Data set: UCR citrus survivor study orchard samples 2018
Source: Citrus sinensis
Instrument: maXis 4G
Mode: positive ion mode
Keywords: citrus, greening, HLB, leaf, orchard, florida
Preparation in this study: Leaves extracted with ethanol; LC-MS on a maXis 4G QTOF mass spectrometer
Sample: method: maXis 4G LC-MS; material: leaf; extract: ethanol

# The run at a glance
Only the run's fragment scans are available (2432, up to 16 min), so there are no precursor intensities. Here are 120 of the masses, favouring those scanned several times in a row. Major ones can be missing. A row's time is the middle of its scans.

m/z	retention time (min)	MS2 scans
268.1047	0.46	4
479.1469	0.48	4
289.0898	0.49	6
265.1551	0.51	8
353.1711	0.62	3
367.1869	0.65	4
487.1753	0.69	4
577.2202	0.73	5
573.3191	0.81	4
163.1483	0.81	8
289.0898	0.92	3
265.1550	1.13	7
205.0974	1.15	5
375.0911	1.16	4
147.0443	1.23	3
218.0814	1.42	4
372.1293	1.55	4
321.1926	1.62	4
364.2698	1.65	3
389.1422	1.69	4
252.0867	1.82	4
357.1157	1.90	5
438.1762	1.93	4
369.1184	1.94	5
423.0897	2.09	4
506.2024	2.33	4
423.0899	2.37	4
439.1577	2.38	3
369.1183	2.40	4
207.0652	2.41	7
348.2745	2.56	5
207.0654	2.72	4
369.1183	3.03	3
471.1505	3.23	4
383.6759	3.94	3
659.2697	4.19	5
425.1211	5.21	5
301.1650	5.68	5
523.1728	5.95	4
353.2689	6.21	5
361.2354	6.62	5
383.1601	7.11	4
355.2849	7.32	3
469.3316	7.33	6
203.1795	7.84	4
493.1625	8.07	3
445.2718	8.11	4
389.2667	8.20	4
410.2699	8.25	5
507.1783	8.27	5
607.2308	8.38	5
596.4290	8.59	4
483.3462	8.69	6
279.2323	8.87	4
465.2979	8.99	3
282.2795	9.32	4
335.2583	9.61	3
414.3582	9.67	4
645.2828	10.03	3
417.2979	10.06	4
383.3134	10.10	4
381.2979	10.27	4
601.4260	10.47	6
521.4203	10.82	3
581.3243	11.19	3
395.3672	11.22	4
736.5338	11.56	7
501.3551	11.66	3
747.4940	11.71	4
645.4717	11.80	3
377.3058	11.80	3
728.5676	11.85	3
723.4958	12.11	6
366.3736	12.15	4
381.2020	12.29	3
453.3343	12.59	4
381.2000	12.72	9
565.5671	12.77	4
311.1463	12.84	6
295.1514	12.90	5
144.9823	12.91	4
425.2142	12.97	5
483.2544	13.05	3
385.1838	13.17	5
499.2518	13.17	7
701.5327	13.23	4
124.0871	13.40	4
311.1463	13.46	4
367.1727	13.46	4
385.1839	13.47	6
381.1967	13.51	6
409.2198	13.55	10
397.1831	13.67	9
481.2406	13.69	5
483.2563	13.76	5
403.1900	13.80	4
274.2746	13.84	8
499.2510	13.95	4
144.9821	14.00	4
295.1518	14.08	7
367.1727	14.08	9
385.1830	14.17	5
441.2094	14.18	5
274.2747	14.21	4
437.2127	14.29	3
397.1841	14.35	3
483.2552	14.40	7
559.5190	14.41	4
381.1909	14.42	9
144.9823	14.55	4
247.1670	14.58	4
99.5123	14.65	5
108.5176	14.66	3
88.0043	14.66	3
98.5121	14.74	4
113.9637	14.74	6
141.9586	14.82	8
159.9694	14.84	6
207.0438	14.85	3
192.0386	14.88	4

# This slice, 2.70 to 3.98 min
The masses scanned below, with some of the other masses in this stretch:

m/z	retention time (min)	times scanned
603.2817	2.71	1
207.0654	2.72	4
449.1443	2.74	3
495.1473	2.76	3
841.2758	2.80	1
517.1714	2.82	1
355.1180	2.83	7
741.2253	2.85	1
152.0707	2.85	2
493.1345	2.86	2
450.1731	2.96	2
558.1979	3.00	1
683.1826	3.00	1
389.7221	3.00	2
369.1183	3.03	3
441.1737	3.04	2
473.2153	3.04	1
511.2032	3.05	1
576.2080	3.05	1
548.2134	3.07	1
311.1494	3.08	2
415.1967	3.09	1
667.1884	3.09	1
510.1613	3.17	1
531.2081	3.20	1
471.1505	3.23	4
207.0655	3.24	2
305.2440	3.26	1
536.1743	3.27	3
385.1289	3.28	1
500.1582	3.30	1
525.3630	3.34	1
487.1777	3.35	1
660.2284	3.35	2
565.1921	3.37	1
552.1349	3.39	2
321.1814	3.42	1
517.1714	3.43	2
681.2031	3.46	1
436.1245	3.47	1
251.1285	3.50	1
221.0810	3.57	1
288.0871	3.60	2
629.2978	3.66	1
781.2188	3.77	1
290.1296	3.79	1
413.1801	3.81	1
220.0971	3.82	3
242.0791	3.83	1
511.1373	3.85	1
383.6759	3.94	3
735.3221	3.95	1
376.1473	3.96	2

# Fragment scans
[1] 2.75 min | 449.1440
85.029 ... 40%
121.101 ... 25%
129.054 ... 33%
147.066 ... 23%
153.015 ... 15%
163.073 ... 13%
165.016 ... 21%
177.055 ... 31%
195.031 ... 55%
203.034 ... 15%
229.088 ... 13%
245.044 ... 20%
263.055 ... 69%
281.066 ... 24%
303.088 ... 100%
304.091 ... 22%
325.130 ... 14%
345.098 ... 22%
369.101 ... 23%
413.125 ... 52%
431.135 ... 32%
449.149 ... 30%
C22H25O10+; most likely C22H24O10 as [M+H]+. No structure assigned.

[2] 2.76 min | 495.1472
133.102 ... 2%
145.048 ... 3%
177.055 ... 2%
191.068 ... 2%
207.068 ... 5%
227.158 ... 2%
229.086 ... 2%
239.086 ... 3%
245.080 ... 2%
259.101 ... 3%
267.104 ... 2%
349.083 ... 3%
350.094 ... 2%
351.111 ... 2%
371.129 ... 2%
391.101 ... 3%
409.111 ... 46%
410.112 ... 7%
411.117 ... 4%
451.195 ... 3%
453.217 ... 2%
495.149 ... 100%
C21H28NaO12+; most likely C21H28O12 as [M+Na]+. No structure assigned. A better scan would help confirm this. (p = 0.72).
Chance of each structure for C21H28O12 [M+Na]+: COc1cc(C=CC(=O)OCC2OC(OC(C)(C)C(=O)O)C(O)C(O)C2O)cc(OC)c1O, p=21% | not listed, p=79%
Peak formulas, by exact mass: 177.055 C10H9O3+ | 229.086 C14H13O3+ | 239.086 C19H11+ | 245.080 C14H13O4+ | 391.101 C19H19O9+ | 409.111 C17H22NaO10+ (loss of C4H6O2) | 495.149 precursor

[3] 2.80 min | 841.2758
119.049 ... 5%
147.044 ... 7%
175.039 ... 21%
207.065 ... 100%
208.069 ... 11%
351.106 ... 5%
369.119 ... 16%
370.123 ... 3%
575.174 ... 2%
Ion formula C38H49O21+; adduct and structure open. (p = 0.95). Likely class: Cinnamic acids and derivatives.
Peak formulas, by exact mass: 119.049 C8H7O+ | 147.044 C9H7O2+ | 175.039 C10H7O3+ | 207.065 C11H11O4+ | 351.106 C17H19O8+ | 369.119 C17H21O9+

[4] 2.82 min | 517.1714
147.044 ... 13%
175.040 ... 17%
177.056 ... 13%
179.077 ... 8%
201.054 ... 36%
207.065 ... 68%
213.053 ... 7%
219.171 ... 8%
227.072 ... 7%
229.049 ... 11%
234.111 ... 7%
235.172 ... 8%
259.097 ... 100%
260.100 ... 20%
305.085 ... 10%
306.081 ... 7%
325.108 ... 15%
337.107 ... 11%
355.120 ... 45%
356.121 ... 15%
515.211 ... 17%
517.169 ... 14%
Best ion formula, uncertain: C26H29O11+. A better scan would help confirm this. (p = 0.88).
Peak formulas, by exact mass: 147.044 C9H7O2+ | 175.040 C10H7O3+ | 201.054 C12H9O3+ | 207.065 C11H11O4+ | 229.049 C13H9O4+ | 259.097 C15H15O4+ | 325.108 C19H17O5+ (loss of C7H12O6) | 337.107 C20H17O5+ (loss of C6H12O6) | 517.169 precursor

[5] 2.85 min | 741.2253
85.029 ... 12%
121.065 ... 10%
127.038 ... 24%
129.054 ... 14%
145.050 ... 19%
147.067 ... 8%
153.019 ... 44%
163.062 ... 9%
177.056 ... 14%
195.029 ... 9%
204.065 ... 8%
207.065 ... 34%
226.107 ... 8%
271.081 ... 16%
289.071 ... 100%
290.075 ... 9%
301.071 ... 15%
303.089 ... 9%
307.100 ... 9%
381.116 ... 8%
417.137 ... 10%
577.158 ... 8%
C33H41O19+; most likely C33H40O19 as [M+H]+. No structure assigned. (p = 0.91). Likely class: Flavonoids.
Chance of each structure for C33H40O19 [M+H]+: CC1OC(OC2C(Oc3cc(O)c4c(c3)OC(c3ccc(O)c(O)c3)CC4=O)OC(COC(=O)CC(C)(O)CC(=O)O)C(O)C2O)C(O)C(O)C1O (in silico), p=19% | not listed, p=81%
Peak formulas, by exact mass: 85.029 C4H5O2+ | 121.065 C8H9O+ | 127.038 C6H7O3+ | 129.054 C6H9O3+ | 145.050 C6H9O4+ | 153.019 C7H5O4+ | 195.029 C9H7O5+ | 207.065 C11H11O4+ | 271.081 C12H15O7+ | 289.071 C15H13O6+ | 301.071 C16H13O6+

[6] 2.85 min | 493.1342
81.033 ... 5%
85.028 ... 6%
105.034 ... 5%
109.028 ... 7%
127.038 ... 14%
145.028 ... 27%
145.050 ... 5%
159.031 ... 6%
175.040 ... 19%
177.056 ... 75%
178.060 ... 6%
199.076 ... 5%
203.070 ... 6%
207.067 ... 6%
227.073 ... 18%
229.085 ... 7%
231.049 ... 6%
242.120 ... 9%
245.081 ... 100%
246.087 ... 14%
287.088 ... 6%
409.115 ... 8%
Ion formula C23H25O12+; adduct and structure open. (p = 0.99). Likely class: Coumarins and derivatives.
Peak formulas, by exact mass: 81.033 C5H5O+ | 85.028 C4H5O2+ | 105.034 C7H5O+ | 109.028 C6H5O2+ | 127.038 C6H7O3+ | 145.028 C9H5O2+ | 145.050 C6H9O4+ | 175.040 C10H7O3+ | 199.076 C13H11O2+ | 203.070 C12H11O3+ | 229.085 C14H13O3+ | 245.081 C14H13O4+

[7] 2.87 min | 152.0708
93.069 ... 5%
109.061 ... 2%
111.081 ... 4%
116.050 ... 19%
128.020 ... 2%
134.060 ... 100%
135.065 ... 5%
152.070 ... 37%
C8H10NO2+; most likely C8H9NO2 as [M+H]+. No structure assigned. A better scan would help confirm this. (p = 0.92).
Chance of each structure for C8H9NO2 [M+H]+: N-Methylanthranilic Acid, CNc1ccccc1C(=O)O, p=47% | 2-Amino-3-methylbenzoic acid, Cc1cccc(C(=O)O)c1N, p=3% | not listed, p=50%
Peak formulas, by exact mass: 93.069 C7H9+ (loss of CHNO2) | 116.050 C8H6N+ (loss of 2 H2O) | 134.060 C8H8NO+ (loss of H2O) | 152.070 precursor

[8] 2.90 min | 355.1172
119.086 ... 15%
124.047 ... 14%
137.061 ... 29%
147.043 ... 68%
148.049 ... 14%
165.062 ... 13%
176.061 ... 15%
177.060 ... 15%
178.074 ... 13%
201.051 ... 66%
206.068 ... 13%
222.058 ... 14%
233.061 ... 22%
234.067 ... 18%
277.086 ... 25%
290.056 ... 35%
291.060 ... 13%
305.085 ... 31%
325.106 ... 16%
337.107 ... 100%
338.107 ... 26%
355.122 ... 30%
C20H19O6+; most likely C20H18O6 as [M+H]+. No structure assigned.

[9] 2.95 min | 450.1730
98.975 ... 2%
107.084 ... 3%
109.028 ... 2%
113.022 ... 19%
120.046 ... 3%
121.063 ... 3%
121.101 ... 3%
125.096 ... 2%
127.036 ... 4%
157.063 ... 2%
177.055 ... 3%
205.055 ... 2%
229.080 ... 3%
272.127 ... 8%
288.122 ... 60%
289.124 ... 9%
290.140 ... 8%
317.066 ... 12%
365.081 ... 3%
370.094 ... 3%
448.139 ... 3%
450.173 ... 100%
C20H29NNaO9+; most likely C20H29NO9 as [M+Na]+. No structure assigned. A better scan would help confirm this. (p = 0.86).
Peak formulas, by exact mass: 109.028 C6H5O2+ | 113.022 C3H6NaO3+ | 121.101 C9H13+ | 125.096 C8H13O+ | 127.036 C4H8NaO3+ | 177.055 C10H9O3+ | 288.122 C14H19NNaO4+ (loss of C6H10O5) | 450.173 precursor

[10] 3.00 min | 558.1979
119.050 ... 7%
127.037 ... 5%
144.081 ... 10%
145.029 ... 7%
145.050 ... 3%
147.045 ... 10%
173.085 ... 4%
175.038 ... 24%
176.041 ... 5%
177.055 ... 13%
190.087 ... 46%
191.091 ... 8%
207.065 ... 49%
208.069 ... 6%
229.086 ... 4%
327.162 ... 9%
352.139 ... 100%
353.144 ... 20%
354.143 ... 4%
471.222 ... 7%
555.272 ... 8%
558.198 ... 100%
Best ion formula, uncertain: C28H32NO11+. (p = 0.76).
Peak formulas, by exact mass: 119.050 C8H7O+ | 144.081 C10H10N+ | 145.029 C9H5O2+ | 147.045 C9H7O2+ | 175.038 C10H7O3+ | 177.055 C10H9O3+ | 190.087 C11H12NO2+ | 207.065 C11H11O4+ | 229.086 C14H13O3+ | 352.139 C17H22NO7+ | 558.198 precursor

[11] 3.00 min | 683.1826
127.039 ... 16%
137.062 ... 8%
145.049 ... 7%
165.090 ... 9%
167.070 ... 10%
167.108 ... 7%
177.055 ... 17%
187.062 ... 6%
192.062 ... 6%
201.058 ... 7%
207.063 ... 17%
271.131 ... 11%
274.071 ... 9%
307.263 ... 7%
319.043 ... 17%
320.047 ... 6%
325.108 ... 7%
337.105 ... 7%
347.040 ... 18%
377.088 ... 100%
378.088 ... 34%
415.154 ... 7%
Ion formula C30H35O18+; adduct and structure open. A better scan would help confirm this.

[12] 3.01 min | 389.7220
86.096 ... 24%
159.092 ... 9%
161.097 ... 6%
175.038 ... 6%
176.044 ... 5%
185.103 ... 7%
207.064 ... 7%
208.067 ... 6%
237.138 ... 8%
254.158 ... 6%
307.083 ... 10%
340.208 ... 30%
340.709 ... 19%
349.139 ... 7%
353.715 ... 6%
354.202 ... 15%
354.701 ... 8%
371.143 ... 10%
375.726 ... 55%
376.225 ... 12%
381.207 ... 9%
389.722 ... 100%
Small ions: 159.092 C10H11N2+, 86.096 C5H12N+. Commonly read as 159.092 (tryptophan immonium), 86.096 (leucine or isoleucine immonium), though other structures fit. Formula: undetermined. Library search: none.

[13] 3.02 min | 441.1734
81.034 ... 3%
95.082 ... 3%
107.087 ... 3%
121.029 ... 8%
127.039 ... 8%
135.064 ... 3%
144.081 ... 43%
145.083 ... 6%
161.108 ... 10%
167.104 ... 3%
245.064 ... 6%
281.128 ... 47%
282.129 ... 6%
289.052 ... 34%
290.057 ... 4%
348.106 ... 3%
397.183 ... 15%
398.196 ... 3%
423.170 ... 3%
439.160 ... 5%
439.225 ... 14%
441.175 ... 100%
Best ion formula, uncertain: C19H30NaO10+. A better scan would help confirm this.

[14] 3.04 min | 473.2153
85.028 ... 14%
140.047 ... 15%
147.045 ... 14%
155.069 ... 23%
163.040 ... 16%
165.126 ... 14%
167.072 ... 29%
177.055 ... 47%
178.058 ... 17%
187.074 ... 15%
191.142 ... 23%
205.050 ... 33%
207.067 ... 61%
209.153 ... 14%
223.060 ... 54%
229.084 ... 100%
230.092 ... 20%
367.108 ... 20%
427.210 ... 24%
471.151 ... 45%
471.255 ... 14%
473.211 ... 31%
Best ion formula, uncertain: C24H34NaO8+. (p = 0.68).
Peak formulas, by exact mass: 85.028 C4H5O2+ | 140.047 C7H8O3+• | 155.069 C6H12NaO3+ | 163.040 C9H7O3+ | 165.126 C9H18NaO+ | 177.055 C10H9O3+ | 187.074 C10H12NaO2+ | 191.142 C13H19O+ | 205.050 C11H9O4+ | 209.153 C13H21O2+ | 223.060 C11H11O5+ | 229.084 C12H14NaO3+ | 427.210 C23H32NaO6+ (loss of CH2O2) | 473.211 precursor

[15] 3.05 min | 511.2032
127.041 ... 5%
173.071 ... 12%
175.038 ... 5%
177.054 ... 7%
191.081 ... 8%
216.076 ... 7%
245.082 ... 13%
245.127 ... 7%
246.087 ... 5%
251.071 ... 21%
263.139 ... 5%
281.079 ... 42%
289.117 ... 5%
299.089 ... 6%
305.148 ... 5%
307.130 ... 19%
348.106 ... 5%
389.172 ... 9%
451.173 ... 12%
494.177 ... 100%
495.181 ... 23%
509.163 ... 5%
Losses from the precursor: NH3 to 494.177. Candidate ion formulas, none certain: C23H35N4O5S2+, score 0.18. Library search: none.

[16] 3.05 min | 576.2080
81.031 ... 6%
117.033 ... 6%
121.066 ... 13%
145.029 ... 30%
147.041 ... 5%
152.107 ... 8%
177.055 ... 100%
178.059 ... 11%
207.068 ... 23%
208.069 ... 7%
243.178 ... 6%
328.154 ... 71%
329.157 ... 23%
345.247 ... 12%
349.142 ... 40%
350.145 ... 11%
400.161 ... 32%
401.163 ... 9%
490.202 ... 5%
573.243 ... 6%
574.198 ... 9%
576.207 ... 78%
C28H34NO12+; most likely C28H33NO12 as [M+H]+. No structure assigned. (p = 0.85).
Peak formulas, by exact mass: 117.033 C8H5O+ | 145.029 C9H5O2+ | 152.107 C9H14NO+ | 177.055 C10H9O3+ | 207.068 C14H9NO+• | 328.154 C19H22NO4+ | 400.161 C18H26NO9+ (loss of C10H8O3) | 576.207 precursor

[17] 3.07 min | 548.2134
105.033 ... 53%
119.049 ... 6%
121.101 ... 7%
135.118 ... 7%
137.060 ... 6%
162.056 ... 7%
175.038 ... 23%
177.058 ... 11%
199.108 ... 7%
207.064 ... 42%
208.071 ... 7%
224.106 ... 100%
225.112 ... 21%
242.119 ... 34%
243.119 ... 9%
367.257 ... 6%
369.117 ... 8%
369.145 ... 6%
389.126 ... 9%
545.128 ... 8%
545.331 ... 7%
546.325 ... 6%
Best ion formula, uncertain: C27H34NO11+. (p = 0.67).
Peak formulas, by exact mass: 105.033 C7H5O+ | 119.049 C8H7O+ | 121.101 C9H13+ | 137.060 C8H9O2+ | 175.038 C10H7O3+ | 177.058 C13H7N+• | 224.106 C15H14NO+ | 369.117 C17H21O9+ (loss of C10H13NO2)

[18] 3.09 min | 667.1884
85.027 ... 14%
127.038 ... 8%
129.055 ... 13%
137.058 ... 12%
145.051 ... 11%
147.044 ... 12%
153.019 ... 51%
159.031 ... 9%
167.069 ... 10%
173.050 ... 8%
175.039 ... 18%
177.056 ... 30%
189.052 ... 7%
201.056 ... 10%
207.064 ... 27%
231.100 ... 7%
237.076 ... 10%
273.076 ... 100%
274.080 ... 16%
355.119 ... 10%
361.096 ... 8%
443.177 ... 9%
[M+H]+ of C30H34O17; a weak lead is 6''-O-Malonylnaringin, CC1OC(OC2C(Oc3cc(O)c4c(c3)OC(c3ccc(O)cc3)CC4=O)OC(COC(=O)CC(=O)O)C(O)C2O)C(O)C(O)C1O or something close to it. (p = 0.68). Likely class: Flavonoids. A better scan would help confirm this.
Peak formulas, by exact mass: 85.027 C4H5O2+ | 127.038 C6H7O3+ | 129.055 C6H9O3+ | 147.044 C9H7O2+ | 153.019 C7H5O4+ | 167.069 C9H11O3+ | 175.039 C10H7O3+ | 237.076 C12H13O5+ | 273.076 C15H13O5+

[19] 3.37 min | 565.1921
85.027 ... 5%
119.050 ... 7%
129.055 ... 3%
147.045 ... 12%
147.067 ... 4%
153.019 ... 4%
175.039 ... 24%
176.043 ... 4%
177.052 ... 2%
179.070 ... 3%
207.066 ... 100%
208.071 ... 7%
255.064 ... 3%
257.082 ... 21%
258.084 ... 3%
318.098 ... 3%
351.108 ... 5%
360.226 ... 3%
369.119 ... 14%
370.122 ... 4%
C27H33O13+; most likely C27H32O13 as [M+H]+. No structure assigned. (p = 0.96).
Peak formulas, by exact mass: 85.027 C4H5O2+ | 119.050 C8H7O+ | 147.045 C9H7O2+ | 175.039 C10H7O3+ | 207.066 C11H11O4+ | 257.082 C15H13O4+ | 351.108 C17H19O8+ | 369.119 C17H21O9+ (loss of C10H12O4)

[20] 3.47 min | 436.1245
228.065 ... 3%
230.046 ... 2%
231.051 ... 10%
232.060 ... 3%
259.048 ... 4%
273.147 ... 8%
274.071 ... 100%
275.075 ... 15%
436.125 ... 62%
C20H22NO10+; most likely C20H21NO10 as [M+H]+. No structure assigned. (p = 0.91).
Peak formulas, by exact mass: 274.071 C14H12NO5+ (loss of C6H10O5) | 436.125 precursor

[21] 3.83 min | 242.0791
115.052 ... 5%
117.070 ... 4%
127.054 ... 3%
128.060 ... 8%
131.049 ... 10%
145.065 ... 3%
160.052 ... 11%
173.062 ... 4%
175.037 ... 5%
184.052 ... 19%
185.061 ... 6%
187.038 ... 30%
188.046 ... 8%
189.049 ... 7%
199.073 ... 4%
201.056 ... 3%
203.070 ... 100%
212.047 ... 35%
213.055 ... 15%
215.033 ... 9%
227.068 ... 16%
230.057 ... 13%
Ion formula C12H13NNaO3+; adduct and structure open. This ion alone may not settle the call. (p = 0.95).
Peak formulas, by exact mass: 117.070 C9H9+ (loss of C3H4NNaO3) | 131.049 C9H7O+ (loss of C3H6NNaO2) | 160.052 C10H8O2+• | 175.037 C8H8NaO3+ (loss of C4H5N) | 184.052 C12H8O2+• | 199.073 C11H12NaO2+ (loss of HNCO) | 203.070 C12H11O3+ (loss of H2NNa)

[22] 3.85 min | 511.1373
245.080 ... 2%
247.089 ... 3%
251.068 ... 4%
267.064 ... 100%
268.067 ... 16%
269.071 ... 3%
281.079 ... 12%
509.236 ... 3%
Ion formula C28H24NaO8+; adduct and structure open. This ion alone may not settle the call. (p = 0.94).
Peak formulas, by exact mass: 267.064 C14H12NaO4+

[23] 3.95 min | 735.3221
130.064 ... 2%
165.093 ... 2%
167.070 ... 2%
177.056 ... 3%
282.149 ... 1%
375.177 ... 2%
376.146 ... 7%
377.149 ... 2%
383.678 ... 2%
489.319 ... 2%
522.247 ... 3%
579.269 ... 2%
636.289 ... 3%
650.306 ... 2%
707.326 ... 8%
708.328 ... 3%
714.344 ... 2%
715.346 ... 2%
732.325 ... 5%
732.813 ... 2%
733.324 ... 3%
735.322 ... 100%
[M+Na]+ of C37H44N8O7; a weak lead is Citrusin II, CC1NC(=O)C2CCCN2C(=O)CNC(=O)CNC(=O)C(Cc2c[nH]c3ccccc23)NC(=O)C(Cc2ccccc2)NC(=O)C2CCCN2C1=O or something close to it. (p = 0.51).
Peak formulas, by exact mass: 130.064 C9H8N+ | 167.070 C9H11O3+ | 282.149 C18H20NO2+ | 636.289 C33H39N7NaO5+ (loss of C4H5NO2) | 707.326 C36H44N8NaO6+ (loss of CO) | 735.322 precursor

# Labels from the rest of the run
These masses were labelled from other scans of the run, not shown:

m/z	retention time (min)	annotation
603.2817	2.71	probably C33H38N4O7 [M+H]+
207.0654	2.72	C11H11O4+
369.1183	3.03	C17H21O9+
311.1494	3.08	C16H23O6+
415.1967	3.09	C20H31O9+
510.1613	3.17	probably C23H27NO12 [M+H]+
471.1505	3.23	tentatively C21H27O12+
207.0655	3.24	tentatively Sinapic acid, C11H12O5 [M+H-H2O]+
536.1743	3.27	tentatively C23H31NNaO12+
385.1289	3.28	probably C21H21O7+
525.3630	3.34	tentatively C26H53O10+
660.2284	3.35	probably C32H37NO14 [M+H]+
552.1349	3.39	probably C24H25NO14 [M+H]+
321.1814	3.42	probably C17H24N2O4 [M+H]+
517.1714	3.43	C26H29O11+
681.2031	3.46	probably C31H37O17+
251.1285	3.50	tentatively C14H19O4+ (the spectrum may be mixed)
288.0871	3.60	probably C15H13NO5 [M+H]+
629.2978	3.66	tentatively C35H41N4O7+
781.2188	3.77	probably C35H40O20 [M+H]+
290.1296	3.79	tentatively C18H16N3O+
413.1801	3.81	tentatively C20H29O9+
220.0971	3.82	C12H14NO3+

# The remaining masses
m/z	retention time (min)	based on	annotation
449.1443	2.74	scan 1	probably C22H24O10 [M+H]+
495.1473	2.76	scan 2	probably C21H28O12 [M+Na]+
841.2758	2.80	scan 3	C38H49O21+
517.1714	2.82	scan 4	tentatively C26H29O11+
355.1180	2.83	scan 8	probably C20H18O6 [M+H]+
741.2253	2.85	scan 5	probably C33H40O19 [M+H]+
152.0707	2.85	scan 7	probably C8H9NO2 [M+H]+
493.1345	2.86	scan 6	C23H25O12+
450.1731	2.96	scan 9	probably C20H29NO9 [M+Na]+
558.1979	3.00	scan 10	tentatively C28H32NO11+
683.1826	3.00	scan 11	probably C30H35O18+
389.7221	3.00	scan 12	not assigned
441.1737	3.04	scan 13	tentatively C19H30NaO10+
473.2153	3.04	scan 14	tentatively C24H34NaO8+
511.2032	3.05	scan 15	not assigned
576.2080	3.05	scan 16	probably C28H33NO12 [M+H]+
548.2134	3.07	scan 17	tentatively C27H34NO11+
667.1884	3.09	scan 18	tentatively 6''-O-Malonylnaringin or an isomer, C30H34O17 [M+H]+
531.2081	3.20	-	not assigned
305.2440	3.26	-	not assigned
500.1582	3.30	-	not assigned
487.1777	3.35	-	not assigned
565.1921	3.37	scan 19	probably C27H32O13 [M+H]+
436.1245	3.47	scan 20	probably C20H21NO10 [M+H]+
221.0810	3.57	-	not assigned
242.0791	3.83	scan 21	probably C12H13NNaO3+
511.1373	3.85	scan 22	probably C28H24NaO8+
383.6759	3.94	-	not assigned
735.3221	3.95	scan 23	tentatively Citrusin II or an isomer, C37H44N8O7 [M+Na]+
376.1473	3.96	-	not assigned